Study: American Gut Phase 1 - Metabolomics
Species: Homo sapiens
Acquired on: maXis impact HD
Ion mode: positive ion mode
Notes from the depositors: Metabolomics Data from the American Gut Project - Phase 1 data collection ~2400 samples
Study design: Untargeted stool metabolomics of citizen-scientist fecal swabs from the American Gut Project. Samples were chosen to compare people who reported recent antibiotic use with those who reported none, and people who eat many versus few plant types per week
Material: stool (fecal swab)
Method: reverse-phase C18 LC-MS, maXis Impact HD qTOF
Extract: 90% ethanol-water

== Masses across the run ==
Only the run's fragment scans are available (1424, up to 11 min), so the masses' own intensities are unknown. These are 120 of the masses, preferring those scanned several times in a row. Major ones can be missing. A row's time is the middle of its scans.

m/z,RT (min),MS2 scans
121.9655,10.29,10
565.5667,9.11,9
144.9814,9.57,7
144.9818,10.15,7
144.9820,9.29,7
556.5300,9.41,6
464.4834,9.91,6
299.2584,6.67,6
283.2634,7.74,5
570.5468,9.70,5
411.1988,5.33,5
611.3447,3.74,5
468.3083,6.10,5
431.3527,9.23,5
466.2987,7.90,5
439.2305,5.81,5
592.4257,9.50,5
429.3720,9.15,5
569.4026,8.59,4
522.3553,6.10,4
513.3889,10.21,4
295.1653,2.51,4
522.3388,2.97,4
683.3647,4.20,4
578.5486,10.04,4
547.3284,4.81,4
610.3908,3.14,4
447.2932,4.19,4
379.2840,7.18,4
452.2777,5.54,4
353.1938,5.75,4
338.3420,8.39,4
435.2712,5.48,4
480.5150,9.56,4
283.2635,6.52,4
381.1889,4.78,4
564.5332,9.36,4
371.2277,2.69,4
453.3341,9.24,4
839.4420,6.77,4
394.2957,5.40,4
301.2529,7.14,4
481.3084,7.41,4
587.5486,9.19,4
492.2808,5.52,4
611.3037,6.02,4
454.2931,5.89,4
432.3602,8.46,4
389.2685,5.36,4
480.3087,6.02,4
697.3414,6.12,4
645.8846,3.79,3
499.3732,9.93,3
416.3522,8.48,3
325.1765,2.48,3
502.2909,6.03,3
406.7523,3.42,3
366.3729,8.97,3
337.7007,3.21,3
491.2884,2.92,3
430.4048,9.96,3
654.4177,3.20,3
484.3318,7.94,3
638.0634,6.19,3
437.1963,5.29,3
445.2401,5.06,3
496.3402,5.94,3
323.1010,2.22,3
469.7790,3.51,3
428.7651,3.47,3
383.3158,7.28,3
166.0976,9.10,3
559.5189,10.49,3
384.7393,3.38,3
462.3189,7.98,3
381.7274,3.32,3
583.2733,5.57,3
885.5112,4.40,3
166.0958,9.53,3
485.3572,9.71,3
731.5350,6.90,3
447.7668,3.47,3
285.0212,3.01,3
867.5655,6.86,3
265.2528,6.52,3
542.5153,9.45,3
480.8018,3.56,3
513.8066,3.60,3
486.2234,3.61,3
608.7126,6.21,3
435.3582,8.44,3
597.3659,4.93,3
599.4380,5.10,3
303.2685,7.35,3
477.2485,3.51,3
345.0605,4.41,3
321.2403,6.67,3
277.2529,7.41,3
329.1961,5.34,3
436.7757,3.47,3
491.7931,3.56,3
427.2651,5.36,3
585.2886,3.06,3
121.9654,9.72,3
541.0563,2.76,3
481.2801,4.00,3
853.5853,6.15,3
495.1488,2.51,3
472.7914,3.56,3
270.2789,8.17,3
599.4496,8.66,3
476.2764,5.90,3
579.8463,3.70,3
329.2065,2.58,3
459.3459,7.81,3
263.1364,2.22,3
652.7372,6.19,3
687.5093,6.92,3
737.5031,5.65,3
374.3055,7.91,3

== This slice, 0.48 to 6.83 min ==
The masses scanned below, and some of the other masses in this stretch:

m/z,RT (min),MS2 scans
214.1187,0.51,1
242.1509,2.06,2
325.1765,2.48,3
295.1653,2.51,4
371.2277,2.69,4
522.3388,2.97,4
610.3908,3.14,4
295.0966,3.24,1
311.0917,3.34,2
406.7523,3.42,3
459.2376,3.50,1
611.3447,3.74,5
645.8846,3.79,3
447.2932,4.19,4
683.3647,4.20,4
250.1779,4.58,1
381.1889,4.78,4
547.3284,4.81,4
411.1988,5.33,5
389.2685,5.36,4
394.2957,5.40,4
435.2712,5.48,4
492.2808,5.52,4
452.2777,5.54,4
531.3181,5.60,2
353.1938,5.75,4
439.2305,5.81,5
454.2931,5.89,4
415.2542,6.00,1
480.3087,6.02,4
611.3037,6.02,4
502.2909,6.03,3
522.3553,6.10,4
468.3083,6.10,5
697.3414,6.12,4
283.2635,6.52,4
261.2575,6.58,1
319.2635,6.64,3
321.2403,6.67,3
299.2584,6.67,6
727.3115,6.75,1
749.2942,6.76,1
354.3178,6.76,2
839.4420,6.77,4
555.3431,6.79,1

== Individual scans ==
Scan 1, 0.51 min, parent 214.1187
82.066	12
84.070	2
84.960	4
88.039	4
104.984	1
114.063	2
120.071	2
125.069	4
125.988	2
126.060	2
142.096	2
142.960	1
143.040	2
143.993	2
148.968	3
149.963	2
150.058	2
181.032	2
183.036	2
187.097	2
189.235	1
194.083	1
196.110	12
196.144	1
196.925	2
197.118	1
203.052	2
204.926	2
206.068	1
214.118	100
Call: Likely formula C9H15N3O3 ([M+H]+, ion C9H16N3O3+).

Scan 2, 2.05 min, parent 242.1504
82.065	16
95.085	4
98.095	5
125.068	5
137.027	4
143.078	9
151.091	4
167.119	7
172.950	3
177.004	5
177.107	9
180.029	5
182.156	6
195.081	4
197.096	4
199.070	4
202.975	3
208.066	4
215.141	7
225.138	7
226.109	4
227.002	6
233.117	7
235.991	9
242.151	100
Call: Mass differences fit C2H5NO2 to 167.119. Low-mass fragments fit 98.095 C6H12N+, 95.085 C7H11+, 82.065 C5H8N+.

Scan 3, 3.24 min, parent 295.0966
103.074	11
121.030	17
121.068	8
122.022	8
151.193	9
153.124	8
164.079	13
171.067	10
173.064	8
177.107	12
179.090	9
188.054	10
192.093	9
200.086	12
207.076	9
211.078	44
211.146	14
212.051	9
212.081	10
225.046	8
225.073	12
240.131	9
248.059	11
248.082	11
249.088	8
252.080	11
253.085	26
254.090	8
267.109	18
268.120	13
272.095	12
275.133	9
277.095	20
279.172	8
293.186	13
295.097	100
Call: Best ion formula, uncertain: C18H15O4+. Some main peaks are unassigned, so the spectrum may be mixed.

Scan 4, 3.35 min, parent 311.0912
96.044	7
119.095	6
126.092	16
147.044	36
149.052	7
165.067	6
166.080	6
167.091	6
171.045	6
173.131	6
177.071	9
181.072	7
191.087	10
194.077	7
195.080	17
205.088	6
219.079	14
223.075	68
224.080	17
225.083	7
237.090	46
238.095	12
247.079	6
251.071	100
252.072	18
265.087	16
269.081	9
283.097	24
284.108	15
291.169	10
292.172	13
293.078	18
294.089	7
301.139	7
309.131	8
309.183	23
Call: Likely formula C18H14O5 ([M+H]+, ion C18H15O5+). (p = 0.81).
Peak assignments: m/z 147.044 C9H7O2+; m/z 195.080 C14H11O+; m/z 219.079 C16H11O+; m/z 223.075 C15H11O2+; m/z 237.090 C16H13O2+; m/z 251.071 C16H11O3+; m/z 269.081 C16H13O4+; m/z 283.097 C17H15O4+

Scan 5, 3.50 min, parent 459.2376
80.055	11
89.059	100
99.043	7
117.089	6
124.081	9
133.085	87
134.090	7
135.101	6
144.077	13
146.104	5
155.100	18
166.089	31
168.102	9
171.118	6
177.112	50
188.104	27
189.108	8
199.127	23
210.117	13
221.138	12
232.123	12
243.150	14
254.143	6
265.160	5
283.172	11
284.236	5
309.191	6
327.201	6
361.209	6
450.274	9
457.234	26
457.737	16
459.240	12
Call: Composition C26H35O7+; not identified further. This ion alone may not settle the call. (p = 0.90).
Peak assignments: m/z 99.043 C5H7O2+; m/z 135.101 C6H15O3+; m/z 232.123 C18H16+•; m/z 309.191 C14H29O7+; m/z 459.240 precursor

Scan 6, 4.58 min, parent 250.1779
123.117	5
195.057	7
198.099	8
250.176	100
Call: Composition C13H25NNaO2+; not identified further. This ion alone may not settle the call.

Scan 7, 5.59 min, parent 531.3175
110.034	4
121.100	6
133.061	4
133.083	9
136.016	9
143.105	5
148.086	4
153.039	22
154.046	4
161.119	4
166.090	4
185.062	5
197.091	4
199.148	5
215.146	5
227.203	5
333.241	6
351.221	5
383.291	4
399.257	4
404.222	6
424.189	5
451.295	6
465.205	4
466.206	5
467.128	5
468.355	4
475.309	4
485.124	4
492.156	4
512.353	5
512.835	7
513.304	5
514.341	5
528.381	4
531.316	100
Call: Mass differences fit H2O to 513.304. Low-mass fragments fit 148.086 C8H10N3+, 110.034 C4H4N3O+.

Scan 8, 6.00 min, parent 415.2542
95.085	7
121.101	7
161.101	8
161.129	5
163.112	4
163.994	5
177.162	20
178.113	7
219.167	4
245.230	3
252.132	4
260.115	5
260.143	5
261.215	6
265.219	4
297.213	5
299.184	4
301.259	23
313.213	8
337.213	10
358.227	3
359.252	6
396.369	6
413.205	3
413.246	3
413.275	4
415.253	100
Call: Low-mass fragments fit 163.112 C11H15O+, 121.101 C9H13+, 95.085 C7H11+.

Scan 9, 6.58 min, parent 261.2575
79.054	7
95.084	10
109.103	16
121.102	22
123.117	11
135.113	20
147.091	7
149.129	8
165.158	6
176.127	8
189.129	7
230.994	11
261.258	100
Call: Best ion formula, uncertain: C19H33+.

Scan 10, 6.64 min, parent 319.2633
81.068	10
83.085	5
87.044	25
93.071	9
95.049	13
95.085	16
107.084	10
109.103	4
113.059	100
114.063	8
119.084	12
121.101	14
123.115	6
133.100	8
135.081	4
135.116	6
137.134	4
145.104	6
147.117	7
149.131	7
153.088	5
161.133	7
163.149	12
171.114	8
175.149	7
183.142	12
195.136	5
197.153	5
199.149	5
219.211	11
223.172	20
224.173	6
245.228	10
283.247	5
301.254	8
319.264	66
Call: Composition C21H35O2+; not identified further. (p = 1.00).
Peak assignments: m/z 83.085 C6H11+; m/z 87.044 C4H7O2+; m/z 93.071 C7H9+; m/z 95.049 C6H7O+; m/z 95.085 C7H11+; m/z 113.059 C6H9O2+; m/z 121.101 C9H13+; m/z 133.100 C10H13+; m/z 135.116 C10H15+; m/z 147.117 C11H15+; m/z 161.133 C12H17+; m/z 175.149 C13H19+; m/z 197.153 C12H21O2+; m/z 219.211 C16H27+; m/z 301.254 C21H33O+; m/z 319.264 precursor

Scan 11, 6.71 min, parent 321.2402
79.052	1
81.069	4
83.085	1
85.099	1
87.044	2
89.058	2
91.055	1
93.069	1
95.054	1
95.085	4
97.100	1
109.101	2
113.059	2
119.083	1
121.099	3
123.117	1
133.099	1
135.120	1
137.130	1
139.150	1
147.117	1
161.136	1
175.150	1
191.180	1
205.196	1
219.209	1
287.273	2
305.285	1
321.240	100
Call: Composition C18H34NaO3+; not identified further. (p = 0.90).
Chance of each structure for C18H34O3 [M+Na]+: rosaprostol, CCCCCCC1CCC(O)C1CCCCCCC(=O)O, p=6%; other, p=94%
Peak assignments: m/z 81.069 C6H9+; m/z 83.085 C6H11+; m/z 87.044 C4H7O2+; m/z 95.085 C7H11+; m/z 97.100 C7H13+; m/z 109.101 C8H13+; m/z 113.059 C6H9O2+; m/z 123.117 C9H15+; m/z 147.117 C11H15+; m/z 191.180 C14H23+; m/z 321.240 precursor

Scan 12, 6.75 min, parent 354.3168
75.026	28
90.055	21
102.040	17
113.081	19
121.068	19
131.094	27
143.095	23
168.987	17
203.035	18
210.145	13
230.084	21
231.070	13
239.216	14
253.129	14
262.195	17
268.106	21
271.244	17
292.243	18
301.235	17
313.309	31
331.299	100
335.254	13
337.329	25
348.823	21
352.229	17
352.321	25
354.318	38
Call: Low-mass fragments fit 113.081 C4H9N4+, 90.055 C3H8NO2+.

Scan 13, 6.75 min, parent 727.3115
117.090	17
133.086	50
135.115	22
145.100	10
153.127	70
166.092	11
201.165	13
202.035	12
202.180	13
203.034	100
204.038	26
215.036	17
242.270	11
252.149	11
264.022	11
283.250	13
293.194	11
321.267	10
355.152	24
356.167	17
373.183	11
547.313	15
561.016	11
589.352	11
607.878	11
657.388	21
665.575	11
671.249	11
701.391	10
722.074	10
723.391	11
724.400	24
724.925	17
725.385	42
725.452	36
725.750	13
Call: Likely formula C42H46O11 ([M+H]+, ion C42H47O11+).

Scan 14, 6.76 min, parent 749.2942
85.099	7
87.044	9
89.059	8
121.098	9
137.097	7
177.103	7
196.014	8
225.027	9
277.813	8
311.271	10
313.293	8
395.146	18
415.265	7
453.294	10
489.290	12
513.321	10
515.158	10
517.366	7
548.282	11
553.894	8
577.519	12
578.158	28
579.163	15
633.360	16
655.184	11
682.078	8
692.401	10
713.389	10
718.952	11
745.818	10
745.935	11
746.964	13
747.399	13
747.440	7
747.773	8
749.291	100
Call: Elutes with scan 13, and together they fit one molecule, C42H46O11, as [M+H]+ there and [M+Na]+ here. The ion is then C42H46NaO11+.

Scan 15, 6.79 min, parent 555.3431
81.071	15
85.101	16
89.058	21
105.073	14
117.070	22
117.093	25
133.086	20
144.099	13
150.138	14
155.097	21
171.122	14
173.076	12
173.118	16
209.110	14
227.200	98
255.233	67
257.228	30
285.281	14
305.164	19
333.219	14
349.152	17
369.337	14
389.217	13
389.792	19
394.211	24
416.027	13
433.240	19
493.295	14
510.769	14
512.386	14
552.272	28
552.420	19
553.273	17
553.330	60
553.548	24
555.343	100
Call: Low-mass fragments fit 117.070 C9H9+, 85.101 C6H13+.

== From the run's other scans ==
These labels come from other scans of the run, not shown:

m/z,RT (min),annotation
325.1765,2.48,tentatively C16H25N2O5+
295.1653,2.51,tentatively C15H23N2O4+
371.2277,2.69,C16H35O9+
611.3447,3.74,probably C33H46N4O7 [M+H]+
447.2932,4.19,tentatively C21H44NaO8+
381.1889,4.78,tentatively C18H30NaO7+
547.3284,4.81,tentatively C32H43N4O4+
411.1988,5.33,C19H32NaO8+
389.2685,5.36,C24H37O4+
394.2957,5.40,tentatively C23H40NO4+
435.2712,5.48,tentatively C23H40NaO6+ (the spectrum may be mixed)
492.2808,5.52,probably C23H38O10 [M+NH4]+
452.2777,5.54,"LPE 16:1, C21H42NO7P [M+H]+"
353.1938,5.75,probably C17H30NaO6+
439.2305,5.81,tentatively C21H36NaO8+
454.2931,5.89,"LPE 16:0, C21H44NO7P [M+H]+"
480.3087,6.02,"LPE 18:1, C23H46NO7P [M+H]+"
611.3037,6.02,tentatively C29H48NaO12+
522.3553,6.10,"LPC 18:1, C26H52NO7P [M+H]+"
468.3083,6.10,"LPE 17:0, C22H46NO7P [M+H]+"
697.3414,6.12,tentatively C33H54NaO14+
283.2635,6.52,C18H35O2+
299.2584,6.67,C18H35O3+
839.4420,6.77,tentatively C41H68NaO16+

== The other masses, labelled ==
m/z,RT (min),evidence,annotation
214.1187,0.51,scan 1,probably C9H15N3O3 [M+H]+
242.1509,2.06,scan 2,unlabelled
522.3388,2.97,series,"probably an ethoxylated polymer, in a series with steps of C2H4O"
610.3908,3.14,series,"probably an ethoxylated polymer, in a series with steps of C2H4O"
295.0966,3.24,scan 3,tentatively C18H15O4+ (the spectrum may be mixed)
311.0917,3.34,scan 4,probably C18H14O5 [M+H]+
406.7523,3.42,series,"probably an ethoxylated polymer, in a series with steps of C2H4O"
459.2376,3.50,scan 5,probably C26H35O7+
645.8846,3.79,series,"probably an ethoxylated polymer, in a series with steps of C2H4O"
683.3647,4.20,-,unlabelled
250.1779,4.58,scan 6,probably C13H25NNaO2+
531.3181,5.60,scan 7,unlabelled
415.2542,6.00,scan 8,unlabelled
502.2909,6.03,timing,probably [M+Na]+ of the molecule that gives 480.3087 (LPE 18:1)
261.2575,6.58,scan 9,tentatively C19H33+
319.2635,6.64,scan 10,C21H35O2+
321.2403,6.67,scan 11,C18H34NaO3+
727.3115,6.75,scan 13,probably C42H46O11 [M+H]+
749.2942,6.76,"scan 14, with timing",probably [M+Na]+ of the molecule that gives 727.3115 (C42H46O11)
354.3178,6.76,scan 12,unlabelled
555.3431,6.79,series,"probably an ethoxylated polymer, in a series with steps of C2H4O"

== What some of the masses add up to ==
- At 6.02 min, 2 masses probably come from one molecule, LPE 18:1 (C23H46NO7P): 480.3087 [M+H]+ and 502.2909 [M+Na]+.
- At 6.75 min, 2 masses probably come from one molecule, C42H46O11: 727.3115 [M+H]+ and 749.2942 [M+Na]+.